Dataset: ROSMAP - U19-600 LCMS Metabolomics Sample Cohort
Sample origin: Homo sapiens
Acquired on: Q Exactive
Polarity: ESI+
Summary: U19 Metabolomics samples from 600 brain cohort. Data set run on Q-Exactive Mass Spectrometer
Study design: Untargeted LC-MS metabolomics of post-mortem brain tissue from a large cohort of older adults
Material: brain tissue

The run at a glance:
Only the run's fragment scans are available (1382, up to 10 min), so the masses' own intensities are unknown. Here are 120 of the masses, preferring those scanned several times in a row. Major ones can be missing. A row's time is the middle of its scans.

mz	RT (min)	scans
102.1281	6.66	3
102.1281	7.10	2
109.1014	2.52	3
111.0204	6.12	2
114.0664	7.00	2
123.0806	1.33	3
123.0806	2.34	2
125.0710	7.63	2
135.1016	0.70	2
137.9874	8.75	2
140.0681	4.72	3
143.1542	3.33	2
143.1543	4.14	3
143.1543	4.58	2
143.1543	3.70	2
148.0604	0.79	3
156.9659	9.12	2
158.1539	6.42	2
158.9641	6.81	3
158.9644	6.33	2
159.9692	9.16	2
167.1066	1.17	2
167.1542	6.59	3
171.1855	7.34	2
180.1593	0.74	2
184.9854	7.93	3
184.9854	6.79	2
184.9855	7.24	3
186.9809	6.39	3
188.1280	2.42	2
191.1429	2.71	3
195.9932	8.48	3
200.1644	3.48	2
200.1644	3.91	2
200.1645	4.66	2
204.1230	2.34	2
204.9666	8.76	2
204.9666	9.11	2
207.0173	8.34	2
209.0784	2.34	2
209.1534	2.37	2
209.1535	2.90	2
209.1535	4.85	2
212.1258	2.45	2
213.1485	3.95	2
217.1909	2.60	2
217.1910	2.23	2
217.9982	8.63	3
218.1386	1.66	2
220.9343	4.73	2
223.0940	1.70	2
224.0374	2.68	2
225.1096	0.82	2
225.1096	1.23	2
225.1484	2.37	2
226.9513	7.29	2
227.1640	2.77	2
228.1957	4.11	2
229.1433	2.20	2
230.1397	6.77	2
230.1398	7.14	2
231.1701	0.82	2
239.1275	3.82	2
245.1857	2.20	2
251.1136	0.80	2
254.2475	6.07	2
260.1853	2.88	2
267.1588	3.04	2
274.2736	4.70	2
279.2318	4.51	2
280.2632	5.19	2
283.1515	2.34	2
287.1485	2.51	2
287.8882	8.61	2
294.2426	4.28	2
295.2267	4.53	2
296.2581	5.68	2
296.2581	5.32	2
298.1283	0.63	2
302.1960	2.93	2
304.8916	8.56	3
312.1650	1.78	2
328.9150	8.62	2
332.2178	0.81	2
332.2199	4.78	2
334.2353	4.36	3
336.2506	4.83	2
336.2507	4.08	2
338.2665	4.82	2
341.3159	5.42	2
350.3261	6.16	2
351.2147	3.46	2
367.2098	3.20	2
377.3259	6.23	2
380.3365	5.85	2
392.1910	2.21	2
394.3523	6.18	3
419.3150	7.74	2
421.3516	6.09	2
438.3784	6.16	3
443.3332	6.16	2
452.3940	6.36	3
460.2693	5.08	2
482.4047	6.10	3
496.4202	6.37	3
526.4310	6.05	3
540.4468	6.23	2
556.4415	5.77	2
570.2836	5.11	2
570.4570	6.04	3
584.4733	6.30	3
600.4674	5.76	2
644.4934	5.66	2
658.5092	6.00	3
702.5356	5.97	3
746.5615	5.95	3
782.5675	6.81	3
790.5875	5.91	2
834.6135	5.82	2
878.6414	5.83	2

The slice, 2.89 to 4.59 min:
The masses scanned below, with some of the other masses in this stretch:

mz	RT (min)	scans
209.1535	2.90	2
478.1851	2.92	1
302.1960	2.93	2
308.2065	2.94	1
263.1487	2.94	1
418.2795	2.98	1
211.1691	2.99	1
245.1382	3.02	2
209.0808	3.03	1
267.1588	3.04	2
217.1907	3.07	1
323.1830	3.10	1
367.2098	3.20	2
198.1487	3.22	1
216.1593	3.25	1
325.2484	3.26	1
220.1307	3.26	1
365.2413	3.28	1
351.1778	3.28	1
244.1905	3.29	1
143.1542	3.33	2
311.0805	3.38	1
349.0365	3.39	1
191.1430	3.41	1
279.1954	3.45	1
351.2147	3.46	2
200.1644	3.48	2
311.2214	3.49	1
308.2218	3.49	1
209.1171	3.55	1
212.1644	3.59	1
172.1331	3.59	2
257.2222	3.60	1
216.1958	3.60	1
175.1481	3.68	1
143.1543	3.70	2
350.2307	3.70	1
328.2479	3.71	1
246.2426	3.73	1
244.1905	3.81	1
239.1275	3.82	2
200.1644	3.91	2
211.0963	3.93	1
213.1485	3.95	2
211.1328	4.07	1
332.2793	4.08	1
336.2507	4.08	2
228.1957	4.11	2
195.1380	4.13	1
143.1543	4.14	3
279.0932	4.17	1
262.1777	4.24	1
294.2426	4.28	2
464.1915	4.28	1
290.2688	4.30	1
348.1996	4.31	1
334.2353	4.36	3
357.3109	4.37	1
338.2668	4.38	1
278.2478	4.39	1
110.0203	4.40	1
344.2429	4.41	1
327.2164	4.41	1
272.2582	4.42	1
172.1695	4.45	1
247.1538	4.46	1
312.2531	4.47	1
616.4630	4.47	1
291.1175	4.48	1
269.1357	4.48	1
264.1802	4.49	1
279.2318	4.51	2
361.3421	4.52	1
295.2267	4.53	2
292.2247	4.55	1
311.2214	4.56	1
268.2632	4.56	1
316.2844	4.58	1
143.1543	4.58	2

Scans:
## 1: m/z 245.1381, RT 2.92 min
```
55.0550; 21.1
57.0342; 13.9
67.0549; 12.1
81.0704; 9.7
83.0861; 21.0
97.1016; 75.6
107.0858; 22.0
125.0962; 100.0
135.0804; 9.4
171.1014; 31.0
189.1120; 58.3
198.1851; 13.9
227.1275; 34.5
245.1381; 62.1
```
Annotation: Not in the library, but it fragments like Azelaic acid (O=C(O)CCCCCCCC(=O)O) offset by +56.0262 = +C3H4O. Ion C12H21O5+, neutral C12H20O5. The scaffold is a hypothesis.
Peak assignments: 55.0550: C4H7+; 67.0549: C5H7+; 81.0704: C6H9+; 83.0861: C6H11+; 97.1016: C7H13+; 107.0858: C8H11+; 125.0962: C8H13O+; 135.0804: C9H11O+; 171.1014: C9H15O3+ loss of C3H6O2; 189.1120: C9H17O4+ loss of C3H4O; 227.1275: C12H19O4+ loss of H2O; 245.1381: C12H21O5+ precursor

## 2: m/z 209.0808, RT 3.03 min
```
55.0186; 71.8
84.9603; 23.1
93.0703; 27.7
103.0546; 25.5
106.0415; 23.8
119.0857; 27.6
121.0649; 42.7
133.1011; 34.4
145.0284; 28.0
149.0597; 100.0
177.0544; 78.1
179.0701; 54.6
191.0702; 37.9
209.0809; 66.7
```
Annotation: Sinapaldehyde, COc1cc(C=CC=O)cc(OC)c1O or a close isomer (C11H12O4, [M+H]+).
Peak assignments: 55.0186: C3H3O+; 93.0703: C7H9+; 103.0546: C8H7+; 106.0415: C7H6O+•; 119.0857: C9H11+ loss of C2H2O4; 121.0649: C8H9O+ loss of C3H4O3; 145.0284: C9H5O2+; 149.0597: C9H9O2+ loss of C2H4O2; 177.0544: C10H9O3+ loss of CH4O; 179.0701: C10H11O3+ loss of CH2O; 191.0702: C11H11O3+ loss of H2O; 209.0809: C11H13O4+ precursor
Candidates for C11H12O4 [M+H]+, with the chance of each: Sinapaldehyde, COc1cc(C=CC=O)cc(OC)c1O, p=0.37; none of these, p=0.63

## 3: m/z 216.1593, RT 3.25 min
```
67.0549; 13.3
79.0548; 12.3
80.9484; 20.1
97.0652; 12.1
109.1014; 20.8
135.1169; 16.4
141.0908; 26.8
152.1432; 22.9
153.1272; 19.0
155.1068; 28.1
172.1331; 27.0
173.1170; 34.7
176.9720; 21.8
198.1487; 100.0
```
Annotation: C11H22NO3+; most likely C11H21NO3 as [M+H]+. No structure assigned.
Peak assignments: 67.0549: C5H7+; 79.0548: C6H7+; 97.0652: C6H9O+; 109.1014: C8H13+; 135.1169: C10H15+; 141.0908: C8H13O2+ loss of C3H9NO; 152.1432: C10H18N+ loss of CH2O2 + H2O; 153.1272: C10H17O+ loss of CH5NO2; 155.1068: C9H15O2+ loss of C2H7NO; 172.1331: C9H18NO2+ loss of C2H4O; 173.1170: C9H17O3+ loss of C2H5N; 198.1487: C11H20NO2+ loss of H2O

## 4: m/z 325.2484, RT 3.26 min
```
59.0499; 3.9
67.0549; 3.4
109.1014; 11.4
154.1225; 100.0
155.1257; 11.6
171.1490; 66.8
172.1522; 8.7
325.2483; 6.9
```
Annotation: C18H33N2O3+; most likely C18H32N2O3 as [M+H]+. No structure assigned.
Peak assignments: 109.1014: C8H13+; 154.1225: C9H16NO+; 171.1490: C9H19N2O+; 325.2483: C18H33N2O3+ precursor

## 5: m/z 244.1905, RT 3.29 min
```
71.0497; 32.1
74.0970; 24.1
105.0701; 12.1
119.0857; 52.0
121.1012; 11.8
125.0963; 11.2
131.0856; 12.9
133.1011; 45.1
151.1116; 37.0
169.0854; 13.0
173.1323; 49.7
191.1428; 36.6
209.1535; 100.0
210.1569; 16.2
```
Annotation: The ion is C13H26NO3+.
Peak assignments: 71.0497: C4H7O+; 105.0701: C8H9+; 119.0857: C9H11+; 121.1012: C9H13+; 125.0963: C8H13O+; 131.0856: C10H11+; 133.1011: C10H13+; 151.1116: C10H15O+; 173.1323: C13H17+; 191.1428: C13H19O+ loss of 2 H2O + NH3; 209.1535: C13H21O2+ loss of H2O + NH3

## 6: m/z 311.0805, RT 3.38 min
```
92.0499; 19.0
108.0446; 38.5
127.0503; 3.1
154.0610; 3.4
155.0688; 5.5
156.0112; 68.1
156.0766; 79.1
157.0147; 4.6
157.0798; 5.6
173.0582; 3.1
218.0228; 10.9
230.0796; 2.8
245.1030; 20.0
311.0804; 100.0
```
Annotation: Neutral formula C12H14N4O4S ([M+H]+); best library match Sulfadimethoxine, SMILES N(c1cc(OC)nc(OC)n1)S(=O)(=O)c1ccc(N)cc1. The spectrum does not separate it from Sulfadoxine (COc1ncnc(NS(=O)(=O)c2ccc(N)cc2)c1OC).
Peak assignments: 92.0499: C6H6N+; 108.0446: C6H6NO+; 127.0503: C5H7N2O2+; 154.0610: C6H8N3O2+; 156.0112: C6H6NO2S+; 156.0766: C6H10N3O2+; 218.0228: C6H8N3O4S+ loss of C6H7N; 245.1030: C12H13N4O2+ loss of H2O2S; 311.0804: C12H15N4O4S+ precursor

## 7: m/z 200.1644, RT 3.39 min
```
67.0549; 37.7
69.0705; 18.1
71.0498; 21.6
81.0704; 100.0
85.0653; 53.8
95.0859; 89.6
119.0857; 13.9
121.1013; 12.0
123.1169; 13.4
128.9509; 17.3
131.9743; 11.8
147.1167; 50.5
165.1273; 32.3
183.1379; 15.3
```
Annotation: The ion is C11H22NO2+.
Peak assignments: 67.0549: C5H7+; 69.0705: C5H9+; 71.0498: C4H7O+; 81.0704: C6H9+; 85.0653: C5H9O+; 95.0859: C7H11+; 119.0857: C9H11+; 121.1013: C9H13+; 123.1169: C9H15+ loss of C2H7NO2; 147.1167: C11H15+ loss of 2 H2O + NH3; 165.1273: C11H17O+ loss of H2O + NH3; 183.1379: C11H19O2+ loss of NH3

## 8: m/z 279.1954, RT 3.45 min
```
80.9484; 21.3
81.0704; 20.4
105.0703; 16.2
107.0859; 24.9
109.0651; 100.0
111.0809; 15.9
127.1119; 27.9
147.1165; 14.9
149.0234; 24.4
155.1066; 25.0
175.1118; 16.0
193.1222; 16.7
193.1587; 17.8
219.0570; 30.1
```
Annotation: The ion is C17H27O3+.
Peak assignments: 81.0704: C6H9+; 105.0703: C8H9+; 107.0859: C8H11+; 109.0651: C7H9O+; 111.0809: C7H11O+; 127.1119: C8H15O+; 147.1165: C11H15+; 155.1066: C9H15O2+; 175.1118: C12H15O+; 193.1222: C12H17O2+ loss of C5H10O; 193.1587: C13H21O+ loss of C4H6O2

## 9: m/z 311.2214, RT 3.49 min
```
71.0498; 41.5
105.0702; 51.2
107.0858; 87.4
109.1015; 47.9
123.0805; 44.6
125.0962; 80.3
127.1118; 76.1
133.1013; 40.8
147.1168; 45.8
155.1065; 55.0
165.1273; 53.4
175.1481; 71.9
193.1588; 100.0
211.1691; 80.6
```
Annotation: The ion is C18H31O4+.
Peak assignments: 71.0498: C4H7O+; 105.0702: C8H9+; 107.0858: C8H11+; 109.1015: C8H13+; 123.0805: C8H11O+; 125.0962: C8H13O+; 127.1118: C8H15O+; 133.1013: C10H13+; 147.1168: C11H15+; 155.1065: C9H15O2+; 165.1273: C11H17O+; 175.1481: C13H19+; 193.1588: C13H21O+; 211.1691: C13H23O2+

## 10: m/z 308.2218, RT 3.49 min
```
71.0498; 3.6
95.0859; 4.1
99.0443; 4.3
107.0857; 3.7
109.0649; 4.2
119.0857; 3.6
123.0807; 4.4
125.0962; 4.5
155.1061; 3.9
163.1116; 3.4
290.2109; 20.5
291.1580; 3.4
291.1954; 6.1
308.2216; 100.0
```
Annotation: The ion is C18H30NO3+.
Peak assignments: 71.0498: C4H7O+; 95.0859: C7H11+; 99.0443: C5H7O2+; 107.0857: C8H11+; 109.0649: C7H9O+; 119.0857: C9H11+; 123.0807: C8H11O+; 125.0962: C8H13O+; 155.1061: C9H15O2+; 163.1116: C11H15O+; 290.2109: C18H28NO2+ loss of H2O; 291.1954: C18H27O3+ loss of NH3; 308.2216: C18H30NO3+ precursor

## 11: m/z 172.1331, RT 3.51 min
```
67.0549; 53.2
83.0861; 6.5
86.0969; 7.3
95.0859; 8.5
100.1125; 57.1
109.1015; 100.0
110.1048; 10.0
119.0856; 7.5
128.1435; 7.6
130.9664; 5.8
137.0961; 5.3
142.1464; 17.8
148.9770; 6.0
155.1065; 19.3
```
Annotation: The ion is C9H18NO2+.
Peak assignments: 67.0549: C5H7+; 83.0861: C6H11+ loss of C3H7NO2; 95.0859: C7H11+ loss of C2H7NO2; 109.1015: C8H13+ loss of CH5NO2; 119.0856: C9H11+ loss of 2 H2O + NH3; 137.0961: C9H13O+ loss of H2O + NH3; 155.1065: C9H15O2+ loss of NH3

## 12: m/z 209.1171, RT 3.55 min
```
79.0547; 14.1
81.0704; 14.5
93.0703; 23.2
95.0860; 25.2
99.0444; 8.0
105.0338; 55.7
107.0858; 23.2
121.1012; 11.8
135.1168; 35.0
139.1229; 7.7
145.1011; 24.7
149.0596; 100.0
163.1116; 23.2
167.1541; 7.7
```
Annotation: The ion is C12H17O3+.
Peak assignments: 79.0547: C6H7+; 81.0704: C6H9+; 93.0703: C7H9+; 95.0860: C7H11+; 99.0444: C5H7O2+; 105.0338: C7H5O+; 107.0858: C8H11+; 121.1012: C9H13+ loss of C3H4O3; 135.1168: C10H15+ loss of C2H2O3; 145.1011: C11H13+ loss of CH2O2 + H2O; 149.0596: C9H9O2+ loss of C3H8O; 163.1116: C11H15O+ loss of CH2O2

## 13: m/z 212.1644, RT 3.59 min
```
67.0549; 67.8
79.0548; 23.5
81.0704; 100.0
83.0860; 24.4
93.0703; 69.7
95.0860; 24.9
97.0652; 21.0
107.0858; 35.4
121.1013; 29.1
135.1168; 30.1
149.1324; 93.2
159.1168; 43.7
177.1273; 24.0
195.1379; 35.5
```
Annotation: The ion is C12H22NO2+.
Peak assignments: 67.0549: C5H7+; 79.0548: C6H7+; 81.0704: C6H9+; 83.0860: C6H11+; 93.0703: C7H9+; 95.0860: C7H11+; 97.0652: C6H9O+; 107.0858: C8H11+; 121.1013: C9H13+ loss of C3H9NO2; 135.1168: C10H15+ loss of C2H7NO2; 149.1324: C11H17+ loss of CH5NO2; 159.1168: C12H15+ loss of 2 H2O + NH3; 177.1273: C12H17O+ loss of H2O + NH3; 195.1379: C12H19O2+ loss of NH3

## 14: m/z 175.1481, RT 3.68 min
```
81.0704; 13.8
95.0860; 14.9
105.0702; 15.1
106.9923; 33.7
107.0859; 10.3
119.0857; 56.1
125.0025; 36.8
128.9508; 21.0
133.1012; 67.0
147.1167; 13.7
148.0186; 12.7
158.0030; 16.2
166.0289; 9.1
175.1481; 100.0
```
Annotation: The ion is C13H19+.
Peak assignments: 81.0704: C6H9+ loss of C7H10; 95.0860: C7H11+ loss of C6H8; 105.0702: C8H9+ loss of C5H10; 107.0859: C8H11+ loss of C5H8; 119.0857: C9H11+ loss of C4H8; 133.1012: C10H13+ loss of C3H6; 147.1167: C11H15+ loss of C2H4; 175.1481: C13H19+ precursor

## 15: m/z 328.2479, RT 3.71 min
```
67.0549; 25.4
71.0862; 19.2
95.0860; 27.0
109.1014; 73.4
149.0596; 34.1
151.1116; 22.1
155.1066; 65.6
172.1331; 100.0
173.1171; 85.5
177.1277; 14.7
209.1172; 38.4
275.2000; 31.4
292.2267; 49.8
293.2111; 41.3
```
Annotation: The ion is C18H34NO4+.
Peak assignments: 67.0549: C5H7+; 71.0862: C5H11+; 95.0860: C7H11+; 109.1014: C8H13+; 149.0596: C9H9O2+; 151.1116: C10H15O+; 155.1066: C9H15O2+; 172.1331: C9H18NO2+; 173.1171: C9H17O3+; 177.1277: C12H17O+; 275.2000: C18H27O2+ loss of 2 H2O + NH3; 292.2267: C18H30NO2+ loss of 2 H2O; 293.2111: C18H29O3+ loss of H2O + NH3

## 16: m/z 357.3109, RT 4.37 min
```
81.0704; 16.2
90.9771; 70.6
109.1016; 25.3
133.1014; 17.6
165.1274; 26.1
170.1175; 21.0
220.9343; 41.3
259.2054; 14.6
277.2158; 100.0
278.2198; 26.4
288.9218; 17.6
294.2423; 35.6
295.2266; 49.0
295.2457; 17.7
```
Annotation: Ion formula probably C20H41N2O3+. Another ion of the same compound would help confirm this. Much of the strong signal is not assigned to this ion.

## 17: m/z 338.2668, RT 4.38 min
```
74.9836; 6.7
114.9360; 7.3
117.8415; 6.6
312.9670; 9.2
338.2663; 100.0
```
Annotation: The ion is C18H37NNaO3+. Another ion of the same compound would help confirm this.

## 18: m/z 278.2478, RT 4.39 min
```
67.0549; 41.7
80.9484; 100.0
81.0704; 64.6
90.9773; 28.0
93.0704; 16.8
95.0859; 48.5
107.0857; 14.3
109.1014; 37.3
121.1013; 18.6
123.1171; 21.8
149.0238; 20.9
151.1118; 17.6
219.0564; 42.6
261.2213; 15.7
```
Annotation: Ion formula probably C18H32NO+.
Peak assignments: 67.0549: C5H7+; 81.0704: C6H9+; 93.0704: C7H9+; 95.0859: C7H11+; 107.0857: C8H11+; 109.1014: C8H13+; 121.1013: C9H13+; 123.1171: C9H15+; 151.1118: C10H15O+; 261.2213: C18H29O+ loss of NH3

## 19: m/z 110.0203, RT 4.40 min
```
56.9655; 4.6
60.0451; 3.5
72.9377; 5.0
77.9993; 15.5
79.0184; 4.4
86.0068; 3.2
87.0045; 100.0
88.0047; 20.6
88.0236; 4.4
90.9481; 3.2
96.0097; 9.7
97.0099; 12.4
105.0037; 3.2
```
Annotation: Reads as inorganic or metal-containing ion.

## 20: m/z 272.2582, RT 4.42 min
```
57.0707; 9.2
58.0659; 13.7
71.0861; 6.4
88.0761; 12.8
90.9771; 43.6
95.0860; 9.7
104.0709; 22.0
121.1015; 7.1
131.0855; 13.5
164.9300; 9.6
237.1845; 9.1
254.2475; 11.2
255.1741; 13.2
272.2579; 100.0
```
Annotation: C16H34NO2+; most likely C16H33NO2 as [M+H]+. No structure assigned.
Peak assignments: 57.0707: C4H9+; 58.0659: C3H8N+; 71.0861: C5H11+; 88.0761: C4H10NO+; 95.0860: C7H11+; 104.0709: C4H10NO2+; 121.1015: C9H13+; 254.2475: C16H32NO+ loss of H2O; 272.2579: C16H34NO2+ precursor
Candidates for C16H33NO2 [M+H]+, with the chance of each: delmopinol, CCCC(CCC)CCCC1COCCN1CCO, p=0.32; 2-(Dodecyldimethylammonio)acetate, CCCCCCCCCCCC[N+](C)(C)CC(=O)[O-], p=0.12; none of these, p=0.56

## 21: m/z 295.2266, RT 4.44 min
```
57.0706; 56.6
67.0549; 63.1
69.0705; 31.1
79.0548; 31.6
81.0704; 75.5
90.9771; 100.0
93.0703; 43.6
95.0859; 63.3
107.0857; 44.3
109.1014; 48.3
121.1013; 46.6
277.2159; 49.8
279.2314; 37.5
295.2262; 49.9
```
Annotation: C18H31O3+; most likely C18H30O3 as [M+H]+. No structure assigned.
Peak assignments: 57.0706: C4H9+; 67.0549: C5H7+; 69.0705: C5H9+; 79.0548: C6H7+; 81.0704: C6H9+; 93.0703: C7H9+; 95.0859: C7H11+; 107.0857: C8H11+; 109.1014: C8H13+; 121.1013: C9H13+; 277.2159: C18H29O2+ loss of H2O; 295.2262: C18H31O3+ precursor

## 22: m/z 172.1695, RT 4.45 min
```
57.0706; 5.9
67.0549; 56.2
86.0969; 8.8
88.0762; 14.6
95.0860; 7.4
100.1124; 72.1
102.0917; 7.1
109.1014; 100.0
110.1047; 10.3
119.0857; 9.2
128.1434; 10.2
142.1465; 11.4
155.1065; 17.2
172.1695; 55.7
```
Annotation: C10H22NO+; most likely C10H21NO as [M+H]+. No structure assigned.
Peak assignments: 57.0706: C4H9+; 67.0549: C5H7+; 86.0969: C5H12N+ loss of C5H10O; 88.0762: C4H10NO+ loss of C6H12; 95.0860: C7H11+; 100.1124: C6H14N+ loss of C4H8O; 102.0917: C5H12NO+ loss of C5H10; 109.1014: C8H13+; 128.1434: C8H18N+ loss of C2H4O; 172.1695: C10H22NO+ precursor

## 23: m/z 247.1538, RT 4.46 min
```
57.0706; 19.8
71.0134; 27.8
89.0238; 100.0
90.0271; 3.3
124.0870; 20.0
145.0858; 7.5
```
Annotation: Tentatively dibutyl (s)-malate, CCCCOC(=O)CC(O)C(=O)OCCCC (C12H22O5, [M+H]+).
Peak assignments: 57.0706: C4H9+; 71.0134: C3H3O2+; 89.0238: C3H5O3+; 145.0858: C7H13O3+
Candidates for C12H22O5 [M+H]+, with the chance of each: dibutyl (s)-malate, CCCCOC(=O)CC(O)C(=O)OCCCC, p=0.67; none of these, p=0.33

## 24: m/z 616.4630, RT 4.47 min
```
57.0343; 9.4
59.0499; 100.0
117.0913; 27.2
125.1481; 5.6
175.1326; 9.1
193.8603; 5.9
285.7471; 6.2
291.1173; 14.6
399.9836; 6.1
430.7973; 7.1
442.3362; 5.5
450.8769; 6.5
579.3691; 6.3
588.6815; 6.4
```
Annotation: [M+NH4]+ of C30H62O11, probably PPG (10), CC(O)COC(C)COC(C)COC(C)COC(C)COC(C)COC(C)COC(C)COC(C)COC(C)CO. A better scan would help confirm this.
Peak assignments: 57.0343: C3H5O+; 59.0499: C3H7O+; 117.0913: C6H13O2+; 175.1326: C9H19O3+
Candidates for C30H62O11 [M+NH4]+, with the chance of each: PPG (10), CC(O)COC(C)COC(C)COC(C)COC(C)COC(C)COC(C)COC(C)COC(C)COC(C)CO, p=0.82; none of these, p=0.18

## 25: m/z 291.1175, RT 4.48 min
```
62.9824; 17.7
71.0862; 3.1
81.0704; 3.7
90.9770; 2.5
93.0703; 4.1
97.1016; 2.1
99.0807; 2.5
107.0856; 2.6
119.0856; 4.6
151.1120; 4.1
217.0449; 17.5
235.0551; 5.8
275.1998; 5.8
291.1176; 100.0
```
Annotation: Comes out with scan 23, and the two masses fit one molecule, C12H22O5, as [M+H]+ there and [M+2Na-H]+ here. Going by this scan only: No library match. No confident formula. Precursor loses C4H8 to 235.0551. By mass alone: 151.1120 C10H15O+, 119.0856 C9H11+, 107.0856 C8H11+, 99.0807 C6H11O+, 97.1016 C7H13+, 93.0703 C7H9+, 81.0704 C6H9+.

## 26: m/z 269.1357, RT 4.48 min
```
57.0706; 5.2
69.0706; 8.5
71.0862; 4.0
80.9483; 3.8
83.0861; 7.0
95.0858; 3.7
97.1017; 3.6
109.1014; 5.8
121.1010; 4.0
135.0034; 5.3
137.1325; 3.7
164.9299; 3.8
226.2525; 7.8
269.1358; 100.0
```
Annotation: Elutes with scan 23, and together they fit one molecule, C12H22O5, as [M+H]+ there and [M+Na]+ here. That would make the ion C12H22NaO5+.
Peak assignments: 57.0706: C4H9+; 69.0706: C5H9+; 71.0862: C5H11+; 83.0861: C6H11+; 95.0858: C7H11+; 97.1017: C7H13+; 109.1014: C8H13+; 121.1010: C9H13+; 137.1325: C10H17+; 269.1358: C12H22NaO5+ precursor

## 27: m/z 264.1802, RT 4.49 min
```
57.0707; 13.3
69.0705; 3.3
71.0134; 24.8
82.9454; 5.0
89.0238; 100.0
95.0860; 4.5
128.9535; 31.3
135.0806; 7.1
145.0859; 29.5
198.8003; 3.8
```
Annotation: Comes out with scan 23, and together they fit one molecule, C12H22O5, as [M+H]+ there and [M+NH4]+ here. [M+NH4]+ of C12H22O5, probably dibutyl (s)-malate, CCCCOC(=O)CC(O)C(=O)OCCCC.
Peak assignments: 57.0707: C4H9+ (*CCCC); 71.0134: C3H3O2+; 89.0238: C3H5O3+; 95.0860: C7H11+; 135.0806: C9H11O+; 145.0859: C7H13O3+
Candidates for C12H22O5 [M+NH4]+, with the chance of each: dibutyl (s)-malate, CCCCOC(=O)CC(O)C(=O)OCCCC, p=0.72; none of these, p=0.28

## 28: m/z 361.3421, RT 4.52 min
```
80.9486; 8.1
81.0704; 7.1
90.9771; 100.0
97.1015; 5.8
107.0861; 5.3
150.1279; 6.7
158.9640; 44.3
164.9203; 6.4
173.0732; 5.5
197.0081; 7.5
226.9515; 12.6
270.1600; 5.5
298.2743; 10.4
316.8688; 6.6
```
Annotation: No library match. No confident formula. By mass alone: 150.1279 C10H16N+, 107.0861 C8H11+, 97.1015 C7H13+, 81.0704 C6H9+.

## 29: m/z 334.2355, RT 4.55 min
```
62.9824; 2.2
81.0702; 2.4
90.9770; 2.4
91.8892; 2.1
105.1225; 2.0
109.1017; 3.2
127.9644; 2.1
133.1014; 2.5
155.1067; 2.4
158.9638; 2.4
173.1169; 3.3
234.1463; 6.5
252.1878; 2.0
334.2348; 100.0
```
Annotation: Ion formula probably C18H33NNaO3+. A better scan would help confirm this.
Peak assignments: 81.0702: C6H9+; 109.1017: C8H13+; 133.1014: C10H13+; 155.1067: C9H15O2+; 173.1169: C9H17O3+; 234.1463: C12H21NNaO2+; 334.2348: C18H33NNaO3+ precursor

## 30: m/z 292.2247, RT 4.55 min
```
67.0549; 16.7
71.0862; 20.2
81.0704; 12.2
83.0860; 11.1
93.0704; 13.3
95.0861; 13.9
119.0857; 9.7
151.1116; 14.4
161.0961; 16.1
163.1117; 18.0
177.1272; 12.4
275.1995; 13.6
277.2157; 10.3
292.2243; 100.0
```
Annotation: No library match. No confident formula. Precursor loses NH3 to 275.1995. By mass alone: 95.0861 C7H11+, 83.0860 C6H11+, 81.0704 C6H9+.

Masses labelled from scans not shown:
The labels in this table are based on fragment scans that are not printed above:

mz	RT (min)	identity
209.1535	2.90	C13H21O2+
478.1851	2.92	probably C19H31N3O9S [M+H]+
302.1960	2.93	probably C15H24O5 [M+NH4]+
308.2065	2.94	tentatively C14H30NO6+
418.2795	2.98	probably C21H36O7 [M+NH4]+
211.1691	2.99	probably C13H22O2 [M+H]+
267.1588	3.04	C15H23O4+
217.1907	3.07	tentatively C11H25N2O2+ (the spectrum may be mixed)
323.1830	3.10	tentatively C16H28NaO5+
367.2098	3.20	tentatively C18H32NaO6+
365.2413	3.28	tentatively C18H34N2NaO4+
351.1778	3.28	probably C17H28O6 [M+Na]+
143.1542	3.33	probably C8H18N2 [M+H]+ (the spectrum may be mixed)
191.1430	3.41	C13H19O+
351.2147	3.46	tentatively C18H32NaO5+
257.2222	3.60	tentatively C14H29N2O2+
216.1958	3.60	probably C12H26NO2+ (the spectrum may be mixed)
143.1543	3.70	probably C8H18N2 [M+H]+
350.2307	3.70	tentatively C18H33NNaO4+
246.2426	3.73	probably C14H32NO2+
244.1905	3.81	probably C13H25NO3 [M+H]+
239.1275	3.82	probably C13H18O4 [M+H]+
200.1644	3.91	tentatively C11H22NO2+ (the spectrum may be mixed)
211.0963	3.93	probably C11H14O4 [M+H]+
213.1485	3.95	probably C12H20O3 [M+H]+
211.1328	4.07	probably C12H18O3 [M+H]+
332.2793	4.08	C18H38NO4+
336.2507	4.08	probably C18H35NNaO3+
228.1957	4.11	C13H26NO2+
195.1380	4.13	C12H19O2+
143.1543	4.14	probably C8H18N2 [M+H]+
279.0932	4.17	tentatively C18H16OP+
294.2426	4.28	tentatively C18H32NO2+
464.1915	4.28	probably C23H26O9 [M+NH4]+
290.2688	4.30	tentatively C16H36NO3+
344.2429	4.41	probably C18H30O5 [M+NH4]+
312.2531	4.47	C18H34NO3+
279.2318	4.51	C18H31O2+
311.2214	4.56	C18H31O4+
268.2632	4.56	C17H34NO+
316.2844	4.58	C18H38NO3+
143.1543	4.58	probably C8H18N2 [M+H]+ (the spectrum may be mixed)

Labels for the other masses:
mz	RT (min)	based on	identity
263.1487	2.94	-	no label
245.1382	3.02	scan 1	C12H21O5+
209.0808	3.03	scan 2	Sinapaldehyde or an isomer, C11H12O4 [M+H]+
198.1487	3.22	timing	probably [M+H-H2O]+ of the molecule that gives 216.1593 (C11H21NO3)
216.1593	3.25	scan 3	probably C11H21NO3 [M+H]+
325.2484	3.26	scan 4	probably C18H32N2O3 [M+H]+
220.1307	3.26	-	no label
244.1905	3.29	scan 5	C13H26NO3+
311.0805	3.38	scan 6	putatively Sulfadimethoxine or an isomer, C12H14N4O4S [M+H]+, often an added standard
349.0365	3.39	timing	probably [M+K]+ of the molecule that gives 311.0805 (putatively Sulfadimethoxine or an isomer), often an added standard
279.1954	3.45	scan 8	C17H27O3+
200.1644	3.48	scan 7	C11H22NO2+
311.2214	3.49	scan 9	C18H31O4+
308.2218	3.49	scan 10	C18H30NO3+
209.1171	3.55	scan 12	C12H17O3+
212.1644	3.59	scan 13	C12H22NO2+
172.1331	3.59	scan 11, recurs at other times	C9H18NO2+ (perhaps background, or a peak's tail)
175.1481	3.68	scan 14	C13H19+
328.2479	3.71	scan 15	C18H34NO4+
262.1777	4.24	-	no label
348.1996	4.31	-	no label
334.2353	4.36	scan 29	tentatively C18H33NNaO3+
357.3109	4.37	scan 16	tentatively C20H41N2O3+ (the spectrum may be mixed)
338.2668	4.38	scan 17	probably C18H37NNaO3+
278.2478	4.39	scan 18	tentatively C18H32NO+
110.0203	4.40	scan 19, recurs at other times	probably an inorganic or metal-containing ion (perhaps background, or a peak's tail)
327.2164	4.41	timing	probably [M+H]+ of the molecule that gives 344.2429 (C18H30O5)
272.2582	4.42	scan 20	probably C16H33NO2 [M+H]+
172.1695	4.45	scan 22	probably C10H21NO [M+H]+
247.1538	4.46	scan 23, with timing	probably [M+H]+ of the molecule that gives 264.1802 (likely dibutyl (s)-malate), usually a lab contaminant
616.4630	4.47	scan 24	likely PPG (10), C30H62O11 [M+NH4]+, usually a lab contaminant
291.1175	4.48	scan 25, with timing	probably [M+2Na-H]+ of the molecule that gives 264.1802 (likely dibutyl (s)-malate), usually a lab contaminant
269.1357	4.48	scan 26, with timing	probably [M+Na]+ of the molecule that gives 264.1802 (likely dibutyl (s)-malate), usually a lab contaminant
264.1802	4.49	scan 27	likely dibutyl (s)-malate, C12H22O5 [M+NH4]+, usually a lab contaminant
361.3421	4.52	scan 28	no label
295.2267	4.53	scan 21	probably C18H30O3 [M+H]+
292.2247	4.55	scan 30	no label

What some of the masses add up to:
- At 3.25 min, 2 masses probably come from one molecule, C11H21NO3: 216.1593 [M+H]+ and 198.1487 [M+H-H2O]+.
- At 3.38 min, 2 masses probably come from one molecule, putatively Sulfadimethoxine or an isomer (C12H14N4O4S), often an added standard: 311.0805 [M+H]+ and 349.0365 [M+K]+.
- At 4.41 min, 2 masses probably come from one molecule, C18H30O5: 344.2429 [M+NH4]+ and 327.2164 [M+H]+.
- At 4.49 min, 4 masses probably come from one molecule, likely dibutyl (s)-malate (C12H22O5), usually a lab contaminant: 264.1802 [M+NH4]+, 247.1538 [M+H]+, 269.1357 [M+Na]+ and 291.1175 [M+2Na-H]+.